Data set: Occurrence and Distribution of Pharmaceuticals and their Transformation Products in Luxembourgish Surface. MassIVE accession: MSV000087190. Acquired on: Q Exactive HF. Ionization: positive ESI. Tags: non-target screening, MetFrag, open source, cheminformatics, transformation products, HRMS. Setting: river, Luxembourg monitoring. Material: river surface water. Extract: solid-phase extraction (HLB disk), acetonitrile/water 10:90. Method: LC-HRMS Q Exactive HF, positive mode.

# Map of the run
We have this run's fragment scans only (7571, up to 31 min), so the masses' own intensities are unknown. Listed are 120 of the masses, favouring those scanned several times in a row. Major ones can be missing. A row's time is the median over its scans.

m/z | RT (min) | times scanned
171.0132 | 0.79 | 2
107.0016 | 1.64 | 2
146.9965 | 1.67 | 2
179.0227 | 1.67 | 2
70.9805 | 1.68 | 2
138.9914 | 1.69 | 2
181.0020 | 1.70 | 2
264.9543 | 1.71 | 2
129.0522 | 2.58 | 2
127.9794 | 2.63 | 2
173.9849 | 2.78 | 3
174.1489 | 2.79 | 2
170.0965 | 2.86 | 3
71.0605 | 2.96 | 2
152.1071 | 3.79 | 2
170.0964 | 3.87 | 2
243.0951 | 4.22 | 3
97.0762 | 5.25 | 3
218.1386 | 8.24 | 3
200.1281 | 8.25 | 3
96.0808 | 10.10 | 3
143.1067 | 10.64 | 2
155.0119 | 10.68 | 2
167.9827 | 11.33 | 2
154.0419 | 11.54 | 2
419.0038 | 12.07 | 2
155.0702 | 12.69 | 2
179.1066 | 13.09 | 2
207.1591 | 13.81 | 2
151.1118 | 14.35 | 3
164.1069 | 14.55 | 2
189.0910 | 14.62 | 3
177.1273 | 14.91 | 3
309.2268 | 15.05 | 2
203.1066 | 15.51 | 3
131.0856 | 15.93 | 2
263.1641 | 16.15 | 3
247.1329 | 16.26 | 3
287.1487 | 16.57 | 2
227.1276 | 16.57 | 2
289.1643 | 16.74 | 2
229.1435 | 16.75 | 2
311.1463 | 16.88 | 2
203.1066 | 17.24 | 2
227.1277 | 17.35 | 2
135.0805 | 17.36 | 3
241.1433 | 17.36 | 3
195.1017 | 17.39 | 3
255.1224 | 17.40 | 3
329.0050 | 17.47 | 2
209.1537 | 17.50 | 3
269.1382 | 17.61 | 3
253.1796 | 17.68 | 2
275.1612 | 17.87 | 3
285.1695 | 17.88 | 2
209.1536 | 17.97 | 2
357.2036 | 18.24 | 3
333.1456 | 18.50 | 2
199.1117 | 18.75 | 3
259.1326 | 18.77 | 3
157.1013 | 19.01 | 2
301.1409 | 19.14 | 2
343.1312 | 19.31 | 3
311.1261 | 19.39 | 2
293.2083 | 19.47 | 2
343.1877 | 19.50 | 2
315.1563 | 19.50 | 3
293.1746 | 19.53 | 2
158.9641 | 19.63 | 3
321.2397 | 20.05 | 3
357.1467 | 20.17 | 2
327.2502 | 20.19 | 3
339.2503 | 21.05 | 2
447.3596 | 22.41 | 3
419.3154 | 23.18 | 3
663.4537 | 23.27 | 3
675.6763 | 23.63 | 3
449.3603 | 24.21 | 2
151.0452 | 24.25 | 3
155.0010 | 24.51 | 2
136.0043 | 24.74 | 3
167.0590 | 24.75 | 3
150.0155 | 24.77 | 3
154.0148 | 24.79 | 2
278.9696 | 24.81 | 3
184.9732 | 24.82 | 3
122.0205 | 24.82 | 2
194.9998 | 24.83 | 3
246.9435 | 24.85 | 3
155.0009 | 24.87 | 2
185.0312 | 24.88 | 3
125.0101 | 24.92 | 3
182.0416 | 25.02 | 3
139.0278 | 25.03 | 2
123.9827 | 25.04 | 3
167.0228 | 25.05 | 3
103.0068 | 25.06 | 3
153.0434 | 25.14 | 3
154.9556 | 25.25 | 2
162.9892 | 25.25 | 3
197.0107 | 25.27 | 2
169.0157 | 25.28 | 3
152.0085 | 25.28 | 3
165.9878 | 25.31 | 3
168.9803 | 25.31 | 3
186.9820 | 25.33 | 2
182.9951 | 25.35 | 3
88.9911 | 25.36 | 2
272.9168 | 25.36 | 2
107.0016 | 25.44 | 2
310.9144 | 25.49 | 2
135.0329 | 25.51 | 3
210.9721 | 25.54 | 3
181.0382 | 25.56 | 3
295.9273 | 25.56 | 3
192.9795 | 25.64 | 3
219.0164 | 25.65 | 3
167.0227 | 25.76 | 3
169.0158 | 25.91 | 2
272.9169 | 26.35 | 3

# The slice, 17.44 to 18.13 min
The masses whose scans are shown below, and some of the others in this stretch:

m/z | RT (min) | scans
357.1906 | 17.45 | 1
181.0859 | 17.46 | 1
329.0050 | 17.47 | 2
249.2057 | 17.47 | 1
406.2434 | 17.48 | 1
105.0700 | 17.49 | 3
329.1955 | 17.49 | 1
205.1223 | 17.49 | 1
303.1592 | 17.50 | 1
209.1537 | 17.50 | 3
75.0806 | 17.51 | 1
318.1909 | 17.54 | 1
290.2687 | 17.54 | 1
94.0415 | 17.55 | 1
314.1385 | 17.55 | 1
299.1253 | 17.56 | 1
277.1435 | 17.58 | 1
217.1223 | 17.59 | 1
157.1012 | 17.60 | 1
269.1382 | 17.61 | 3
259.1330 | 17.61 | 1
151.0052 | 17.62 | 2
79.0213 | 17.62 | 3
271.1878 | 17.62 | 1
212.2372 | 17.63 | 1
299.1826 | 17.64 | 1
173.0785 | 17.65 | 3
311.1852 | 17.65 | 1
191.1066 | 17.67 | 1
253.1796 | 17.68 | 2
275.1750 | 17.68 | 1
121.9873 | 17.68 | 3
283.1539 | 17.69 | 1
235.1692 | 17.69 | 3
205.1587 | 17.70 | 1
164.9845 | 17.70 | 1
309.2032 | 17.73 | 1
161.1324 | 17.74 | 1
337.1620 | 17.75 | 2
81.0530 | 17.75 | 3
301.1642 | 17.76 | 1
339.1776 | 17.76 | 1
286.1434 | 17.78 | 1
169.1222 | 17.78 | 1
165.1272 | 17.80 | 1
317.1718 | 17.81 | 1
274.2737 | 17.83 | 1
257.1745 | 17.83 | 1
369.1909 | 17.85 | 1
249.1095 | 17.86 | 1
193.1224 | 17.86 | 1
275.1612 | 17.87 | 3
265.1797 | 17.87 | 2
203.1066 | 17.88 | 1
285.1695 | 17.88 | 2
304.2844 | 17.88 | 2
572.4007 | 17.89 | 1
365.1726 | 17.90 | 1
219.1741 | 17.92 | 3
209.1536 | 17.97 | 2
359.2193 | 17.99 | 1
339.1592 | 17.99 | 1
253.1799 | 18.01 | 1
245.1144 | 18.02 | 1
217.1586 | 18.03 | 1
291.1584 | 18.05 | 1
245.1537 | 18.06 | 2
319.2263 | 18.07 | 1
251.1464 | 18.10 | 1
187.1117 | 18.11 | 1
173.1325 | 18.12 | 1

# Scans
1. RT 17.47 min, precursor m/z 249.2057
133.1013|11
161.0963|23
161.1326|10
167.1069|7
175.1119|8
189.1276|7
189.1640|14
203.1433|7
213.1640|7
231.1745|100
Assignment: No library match. No confident formula.

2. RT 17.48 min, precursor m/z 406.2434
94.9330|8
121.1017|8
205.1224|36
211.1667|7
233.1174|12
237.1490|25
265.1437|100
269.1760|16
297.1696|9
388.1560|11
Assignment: Likely formula C19H32O8 ([M+NH4]+, ion C19H36NO8+). Much of the strong signal is not assigned to this ion.

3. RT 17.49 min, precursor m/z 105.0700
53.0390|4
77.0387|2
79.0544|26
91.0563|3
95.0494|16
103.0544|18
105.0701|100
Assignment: The ion is C8H9+.

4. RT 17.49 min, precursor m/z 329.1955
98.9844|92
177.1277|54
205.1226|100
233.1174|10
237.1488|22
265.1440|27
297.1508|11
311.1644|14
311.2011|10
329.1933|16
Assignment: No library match. No confident formula.

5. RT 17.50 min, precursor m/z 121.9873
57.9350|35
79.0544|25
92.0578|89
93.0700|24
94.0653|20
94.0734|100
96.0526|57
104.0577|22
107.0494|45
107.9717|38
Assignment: Likely inorganic or metal-containing ion. A better scan would help confirm this.

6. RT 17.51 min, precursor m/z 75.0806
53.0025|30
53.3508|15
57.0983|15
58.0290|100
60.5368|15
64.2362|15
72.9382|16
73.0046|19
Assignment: Ion formula probably C4H11O+. A better scan would help confirm this.

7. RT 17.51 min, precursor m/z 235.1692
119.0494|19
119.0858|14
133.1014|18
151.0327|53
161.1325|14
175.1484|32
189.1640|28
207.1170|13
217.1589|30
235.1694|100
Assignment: Likely formula C15H22O2 ([M+H]+, ion C15H23O2+).
Annotated peaks:
  119.0494 = C8H7O+
  119.0858 = C9H11+
  133.1014 = C10H13+
  161.1325 = C12H17+ (C3H6O2 lost)
  175.1484 = C13H19+ (C2H4O2 lost)
  189.1640 = C14H21+ (CH2O2 lost)
  217.1589 = C15H21O+ (H2O lost)
  235.1694 = C15H23O2+ (precursor)
Chance of each structure for C15H22O2 [M+H]+:
  Valerenic acid, CC(=CC1CCC(C)C2CCC(C)=C12)C(=O)O, p=0.44
  CC12CCC3C(=C1CC(=O)O2)CCCC3(C)C, p=0.13
  not listed, p=0.43

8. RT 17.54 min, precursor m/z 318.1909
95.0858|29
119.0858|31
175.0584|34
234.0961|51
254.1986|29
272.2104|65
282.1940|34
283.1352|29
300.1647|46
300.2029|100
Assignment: Ion formula probably C15H28NO6+. Another ion of the same compound would help confirm this.

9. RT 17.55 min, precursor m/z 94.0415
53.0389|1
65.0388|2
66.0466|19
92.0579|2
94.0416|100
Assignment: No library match. No confident formula. Precursor loses CO to 66.0466. Fragments with one fitting formula: 65.0388 C5H5+, 53.0389 C4H5+.

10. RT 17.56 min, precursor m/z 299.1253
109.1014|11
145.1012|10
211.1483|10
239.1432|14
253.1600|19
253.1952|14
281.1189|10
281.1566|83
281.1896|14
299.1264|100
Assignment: The ion is C16H20NaO4+. Another ion of the same compound would help confirm this.

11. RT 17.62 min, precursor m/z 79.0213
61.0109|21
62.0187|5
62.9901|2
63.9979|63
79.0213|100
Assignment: [M+H]+ of C2H6OS: Dimethyl sulfoxide, C[S+](C)[O-].
Annotated peaks:
  61.0109 = C2H5S+ (H2O lost)
  79.0213 = C2H7OS+ (precursor)
Chance of each structure for C2H6OS [M+H]+:
  Dimethyl sulfoxide, C[S+](C)[O-], p=0.90
  not listed, p=0.10

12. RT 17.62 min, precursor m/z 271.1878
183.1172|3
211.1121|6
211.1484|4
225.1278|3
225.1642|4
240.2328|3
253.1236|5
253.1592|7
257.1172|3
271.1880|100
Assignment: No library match. No confident formula.

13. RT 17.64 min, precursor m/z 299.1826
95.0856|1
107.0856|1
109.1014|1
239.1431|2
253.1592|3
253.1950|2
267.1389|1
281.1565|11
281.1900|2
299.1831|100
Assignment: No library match. No confident formula. Fragments with one fitting formula: 109.1014 C8H13+, 107.0856 C8H11+, 95.0856 C7H11+.

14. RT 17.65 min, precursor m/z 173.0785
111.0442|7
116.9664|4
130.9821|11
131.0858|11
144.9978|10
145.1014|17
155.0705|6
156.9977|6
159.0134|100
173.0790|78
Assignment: Ion formula probably C6H14NaO4+. Another ion of the same compound would help confirm this.

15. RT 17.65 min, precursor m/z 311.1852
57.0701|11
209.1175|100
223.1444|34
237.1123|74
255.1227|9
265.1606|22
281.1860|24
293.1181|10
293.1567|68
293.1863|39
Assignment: Ion formula probably C17H27O5+. A better scan would help confirm this.

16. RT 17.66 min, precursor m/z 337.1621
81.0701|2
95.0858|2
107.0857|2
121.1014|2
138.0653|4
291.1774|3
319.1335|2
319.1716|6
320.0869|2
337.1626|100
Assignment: Ion formula probably C16H26NaO6+. Another ion of the same compound would help confirm this.

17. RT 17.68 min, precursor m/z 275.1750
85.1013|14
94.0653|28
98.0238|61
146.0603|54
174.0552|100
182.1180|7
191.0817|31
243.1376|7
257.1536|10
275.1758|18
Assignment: Likely formula C16H22N2O2 ([M+H]+, ion C16H23N2O2+).
Annotated peaks:
  85.1013 = C6H13+
  94.0653 = C6H8N+
  98.0238 = C4H4NO2+
  146.0603 = C9H8NO+
  174.0552 = C10H8NO2+
  182.1180 = C10H16NO2+ (C6H7N lost)
  191.0817 = C10H11N2O2+ (C6H12 lost)
  275.1758 = C16H23N2O2+ (precursor)

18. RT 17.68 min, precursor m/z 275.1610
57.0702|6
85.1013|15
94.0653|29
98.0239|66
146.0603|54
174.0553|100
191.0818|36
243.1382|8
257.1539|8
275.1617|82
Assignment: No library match. No confident formula. Fragments with one fitting formula: 98.0239 C4H4NO2+, 94.0653 C6H8N+, 85.1013 C6H13+, 57.0702 C4H9+.

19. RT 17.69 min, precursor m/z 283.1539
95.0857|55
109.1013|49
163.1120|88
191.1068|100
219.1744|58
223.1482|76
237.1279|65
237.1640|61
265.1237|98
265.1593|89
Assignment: The ion is C15H23O5+. A better scan would help confirm this.

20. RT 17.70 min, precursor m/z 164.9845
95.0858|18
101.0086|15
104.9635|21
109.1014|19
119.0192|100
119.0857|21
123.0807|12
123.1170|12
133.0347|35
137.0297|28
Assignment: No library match. No confident formula. Precursor loses C2H4O2 to 104.9635.

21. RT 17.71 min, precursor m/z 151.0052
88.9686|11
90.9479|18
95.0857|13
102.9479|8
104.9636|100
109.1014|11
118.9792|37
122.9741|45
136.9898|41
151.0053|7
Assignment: Likely inorganic or metal-containing ion.

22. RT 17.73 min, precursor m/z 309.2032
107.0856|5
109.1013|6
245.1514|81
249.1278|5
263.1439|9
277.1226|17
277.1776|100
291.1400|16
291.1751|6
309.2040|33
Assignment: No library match. No confident formula. Precursor loses CH4O to 277.1776. Fragments with one fitting formula: 109.1013 C8H13+, 107.0856 C8H11+.

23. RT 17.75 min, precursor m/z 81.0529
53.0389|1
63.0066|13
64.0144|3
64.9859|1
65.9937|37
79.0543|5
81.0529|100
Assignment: Ion formula probably C5H6N+. The selected precursor is its M+1 isotope peak.

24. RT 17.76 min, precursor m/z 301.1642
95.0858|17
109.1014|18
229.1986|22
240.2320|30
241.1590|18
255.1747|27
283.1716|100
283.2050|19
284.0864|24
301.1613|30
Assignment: Ion formula probably C15H25O6+. This spectrum alone may not be enough to confirm it.

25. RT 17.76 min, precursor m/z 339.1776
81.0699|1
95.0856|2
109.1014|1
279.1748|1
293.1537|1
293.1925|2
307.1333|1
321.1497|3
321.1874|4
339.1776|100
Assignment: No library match. No confident formula. Fragments with one fitting formula: 109.1014 C8H13+, 95.0856 C7H11+, 81.0699 C6H9+.

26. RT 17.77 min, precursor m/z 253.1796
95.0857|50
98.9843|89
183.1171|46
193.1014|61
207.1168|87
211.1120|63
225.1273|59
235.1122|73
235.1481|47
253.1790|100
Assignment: Ion formula probably C15H25O3+.

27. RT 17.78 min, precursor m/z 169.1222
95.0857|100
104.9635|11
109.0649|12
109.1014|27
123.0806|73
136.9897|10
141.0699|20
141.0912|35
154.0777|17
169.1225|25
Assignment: Likely formula C10H16O2 ([M+H]+, ion C10H17O2+).
Annotated peaks:
  95.0857 = C7H11+ (C3H6O2 lost)
  109.0649 = C7H9O+ (C3H8O lost)
  109.1014 = C8H13+ (C2H4O2 lost)
  123.0806 = C8H11O+ (C2H6O lost)
  141.0912 = C8H13O2+ (C2H4 lost)
  169.1225 = C10H17O2+ (precursor)

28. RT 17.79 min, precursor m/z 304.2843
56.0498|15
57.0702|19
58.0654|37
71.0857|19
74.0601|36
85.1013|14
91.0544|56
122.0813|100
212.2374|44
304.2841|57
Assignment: [M+H]+ of C17H37NO3; a weak lead is N,N-bis(2-hydroxyethyl)tridecan-1-amine oxide, CCCCCCCCCCCCC[N+]([O-])(CCO)CCO or something close to it.
Annotated peaks:
  56.0498 = C3H6N+
  57.0702 = C4H9+
  58.0654 = C3H8N+
  71.0857 = C5H11+
  74.0601 = C3H8NO+
  85.1013 = C6H13+
  91.0544 = C7H7+
  122.0813 = C4H12NO3+
  212.2374 = C14H30N+ (C3H8O3 lost)
  304.2841 = C17H38NO3+ (precursor)

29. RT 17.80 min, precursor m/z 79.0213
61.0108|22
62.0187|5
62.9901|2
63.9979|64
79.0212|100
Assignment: [M+H]+ of C2H6OS: Dimethyl sulfoxide, C[S+](C)[O-].
Annotated peaks:
  61.0108 = C2H5S+ (H2O lost)
  79.0212 = C2H7OS+ (precursor)
Chance of each structure for C2H6OS [M+H]+:
  Dimethyl sulfoxide, C[S+](C)[O-], p=0.90
  not listed, p=0.10

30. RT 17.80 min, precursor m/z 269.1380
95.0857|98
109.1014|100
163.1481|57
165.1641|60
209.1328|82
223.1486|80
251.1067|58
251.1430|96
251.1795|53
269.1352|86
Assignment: Ion formula probably C14H21O5+. This spectrum alone may not be enough to confirm it.
Annotated peaks:
  95.0857 = C7H11+
  109.1014 = C8H13+
  163.1481 = C12H19+

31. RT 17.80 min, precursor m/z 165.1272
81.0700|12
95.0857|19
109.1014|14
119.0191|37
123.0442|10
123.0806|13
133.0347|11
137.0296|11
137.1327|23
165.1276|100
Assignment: The ion is C11H17O+.
Annotated peaks:
  81.0700 = C6H9+ (C5H8O lost)
  95.0857 = C7H11+ (C4H6O lost)
  109.1014 = C8H13+ (C3H4O lost)
  123.0806 = C8H11O+ (C3H6 lost)
  137.1327 = C10H17+ (CO lost)
  165.1276 = C11H17O+ (precursor)

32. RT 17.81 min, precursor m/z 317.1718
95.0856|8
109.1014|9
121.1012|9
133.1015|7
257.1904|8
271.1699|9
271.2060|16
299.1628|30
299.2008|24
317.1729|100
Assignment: Ion formula probably C17H26NaO4+.
Annotated peaks:
  95.0856 = C7H11+
  109.1014 = C8H13+
  121.1012 = C9H13+
  133.1015 = C10H13+
  299.1628 = C17H24NaO3+ (H2O lost)
  317.1729 = C17H26NaO4+ (precursor)

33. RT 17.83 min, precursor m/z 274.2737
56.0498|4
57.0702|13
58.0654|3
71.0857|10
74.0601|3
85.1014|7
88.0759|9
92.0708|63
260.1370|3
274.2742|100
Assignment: Likely formula C16H35NO2 ([M+H]+, ion C16H36NO2+).
Annotated peaks:
  56.0498 = C3H6N+
  57.0702 = C4H9+
  58.0654 = C3H8N+
  71.0857 = C5H11+
  74.0601 = C3H8NO+
  85.1014 = C6H13+
  88.0759 = C4H10NO+
  92.0708 = C3H10NO2+
  274.2742 = C16H36NO2+ (precursor)

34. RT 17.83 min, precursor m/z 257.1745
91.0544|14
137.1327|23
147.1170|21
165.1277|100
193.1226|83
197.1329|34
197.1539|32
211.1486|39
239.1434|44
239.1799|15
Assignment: Likely formula C14H24O4 ([M+H]+, ion C14H25O4+).
Annotated peaks:
  91.0544 = C7H7+
  137.1327 = C10H17+
  147.1170 = C11H15+
  165.1277 = C11H17O+ (C3H8O3 lost)
  193.1226 = C12H17O2+
  197.1539 = C12H21O2+ (C2H4O2 lost)

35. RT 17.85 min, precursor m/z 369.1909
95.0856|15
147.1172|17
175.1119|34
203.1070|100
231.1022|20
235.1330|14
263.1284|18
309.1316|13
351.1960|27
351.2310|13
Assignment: Ion formula probably C19H29O7+.
Annotated peaks:
  95.0856 = C7H11+
  147.1172 = C11H15+
  175.1119 = C12H15O+
  203.1070 = C13H15O2+
  235.1330 = C14H19O3+
  263.1284 = C15H19O4+

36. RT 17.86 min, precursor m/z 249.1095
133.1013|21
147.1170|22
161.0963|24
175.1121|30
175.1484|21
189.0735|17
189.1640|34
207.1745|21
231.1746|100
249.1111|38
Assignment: Ion formula probably C12H18NaO4+. Another ion of the same compound would help confirm this.

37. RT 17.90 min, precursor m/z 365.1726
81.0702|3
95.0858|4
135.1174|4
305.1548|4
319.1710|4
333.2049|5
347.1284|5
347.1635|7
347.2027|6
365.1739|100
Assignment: Ion formula probably C21H26NaO4+.
Annotated peaks:
  81.0702 = C6H9+
  95.0858 = C7H11+
  135.1174 = C10H15+
  305.1548 = C21H21O2+
  347.1635 = C21H24NaO3+ (H2O lost)
  365.1739 = C21H26NaO4+ (precursor)

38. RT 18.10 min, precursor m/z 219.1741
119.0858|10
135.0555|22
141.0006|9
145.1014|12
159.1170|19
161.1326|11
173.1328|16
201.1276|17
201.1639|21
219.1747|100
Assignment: The ion is C15H23O+.
Annotated peaks:
  119.0858 = C9H11+
  145.1014 = C11H13+ (C4H10O lost)
  159.1170 = C12H15+ (C3H8O lost)
  161.1326 = C12H17+ (C3H6O lost)
  173.1328 = C13H17+ (C2H6O lost)
  201.1639 = C15H21+ (H2O lost)
  219.1747 = C15H23O+ (precursor)

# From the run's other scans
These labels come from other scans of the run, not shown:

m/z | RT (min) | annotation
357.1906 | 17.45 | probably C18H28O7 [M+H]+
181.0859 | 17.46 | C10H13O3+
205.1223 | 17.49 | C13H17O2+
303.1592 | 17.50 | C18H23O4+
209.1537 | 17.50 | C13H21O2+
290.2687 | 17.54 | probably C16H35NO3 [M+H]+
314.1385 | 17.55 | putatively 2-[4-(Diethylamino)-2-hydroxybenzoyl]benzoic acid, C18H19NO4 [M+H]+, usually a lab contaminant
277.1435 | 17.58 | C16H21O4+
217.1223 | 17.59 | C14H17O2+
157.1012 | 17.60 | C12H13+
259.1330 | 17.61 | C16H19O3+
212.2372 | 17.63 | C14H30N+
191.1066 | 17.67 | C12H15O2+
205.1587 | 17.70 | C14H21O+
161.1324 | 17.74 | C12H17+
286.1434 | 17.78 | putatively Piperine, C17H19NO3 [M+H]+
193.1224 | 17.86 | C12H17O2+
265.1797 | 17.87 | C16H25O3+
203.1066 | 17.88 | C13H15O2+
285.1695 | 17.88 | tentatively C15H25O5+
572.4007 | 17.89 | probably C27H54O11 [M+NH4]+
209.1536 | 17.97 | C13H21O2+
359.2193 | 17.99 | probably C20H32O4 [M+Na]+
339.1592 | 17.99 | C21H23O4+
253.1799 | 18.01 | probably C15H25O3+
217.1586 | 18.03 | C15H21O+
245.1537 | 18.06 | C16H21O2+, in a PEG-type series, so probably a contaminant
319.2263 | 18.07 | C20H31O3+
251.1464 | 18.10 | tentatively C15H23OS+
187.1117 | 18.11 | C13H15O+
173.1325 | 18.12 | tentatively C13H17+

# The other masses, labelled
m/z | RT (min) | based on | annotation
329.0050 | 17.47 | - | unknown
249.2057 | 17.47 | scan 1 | unknown
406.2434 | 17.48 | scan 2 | probably C19H32O8 [M+NH4]+ (the spectrum may be mixed)
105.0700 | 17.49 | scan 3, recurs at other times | probably C8H9+ (perhaps background, or a peak's tail)
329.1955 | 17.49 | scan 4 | unknown
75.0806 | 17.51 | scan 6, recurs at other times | tentatively C4H11O+ (perhaps background, or a peak's tail)
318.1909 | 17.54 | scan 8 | tentatively C15H28NO6+
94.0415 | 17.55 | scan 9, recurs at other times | unknown (perhaps background, or a peak's tail)
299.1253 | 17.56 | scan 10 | probably C16H20NaO4+
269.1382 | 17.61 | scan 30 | tentatively C14H21O5+
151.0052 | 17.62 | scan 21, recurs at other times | probably an inorganic or metal-containing ion (perhaps background, or a peak's tail)
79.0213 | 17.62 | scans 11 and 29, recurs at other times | Dimethyl sulfoxide, C2H6OS [M+H]+, usually a lab contaminant (perhaps background, or a peak's tail)
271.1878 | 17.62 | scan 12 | unknown
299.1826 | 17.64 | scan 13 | unknown
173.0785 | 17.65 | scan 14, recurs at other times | tentatively C6H14NaO4+ (perhaps background, or a peak's tail)
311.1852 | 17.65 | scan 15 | tentatively C17H27O5+
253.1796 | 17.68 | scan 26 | tentatively C15H25O3+
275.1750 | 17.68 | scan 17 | probably C16H22N2O2 [M+H]+
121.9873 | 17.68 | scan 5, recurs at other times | probably an inorganic or metal-containing ion (perhaps background, or a peak's tail)
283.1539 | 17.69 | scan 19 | probably C15H23O5+
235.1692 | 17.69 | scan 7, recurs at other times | probably C15H22O2 [M+H]+ (perhaps background, or a peak's tail)
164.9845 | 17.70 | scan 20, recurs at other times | unknown (perhaps background, or a peak's tail)
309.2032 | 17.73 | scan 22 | unknown
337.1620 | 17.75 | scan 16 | tentatively C16H26NaO6+
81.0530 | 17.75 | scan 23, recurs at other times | perhaps an isotope peak of C5H6N+ (perhaps background, or a peak's tail)
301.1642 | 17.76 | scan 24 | tentatively C15H25O6+
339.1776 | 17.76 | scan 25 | unknown
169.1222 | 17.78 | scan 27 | probably C10H16O2 [M+H]+
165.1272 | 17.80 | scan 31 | C11H17O+
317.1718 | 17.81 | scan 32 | tentatively C17H26NaO4+
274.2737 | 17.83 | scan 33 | probably C16H35NO2 [M+H]+
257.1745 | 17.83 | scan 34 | probably C14H24O4 [M+H]+
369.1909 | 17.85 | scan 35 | tentatively C19H29O7+
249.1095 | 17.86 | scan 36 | tentatively C12H18NaO4+
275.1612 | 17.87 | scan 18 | unknown
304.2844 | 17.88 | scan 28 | tentatively N,N-bis(2-hydroxyethyl)tridecan-1-amine oxide or an isomer, C17H37NO3 [M+H]+, usually a lab contaminant
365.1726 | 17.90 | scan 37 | tentatively C21H26NaO4+
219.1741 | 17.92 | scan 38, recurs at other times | C15H23O+ (perhaps background, or a peak's tail)
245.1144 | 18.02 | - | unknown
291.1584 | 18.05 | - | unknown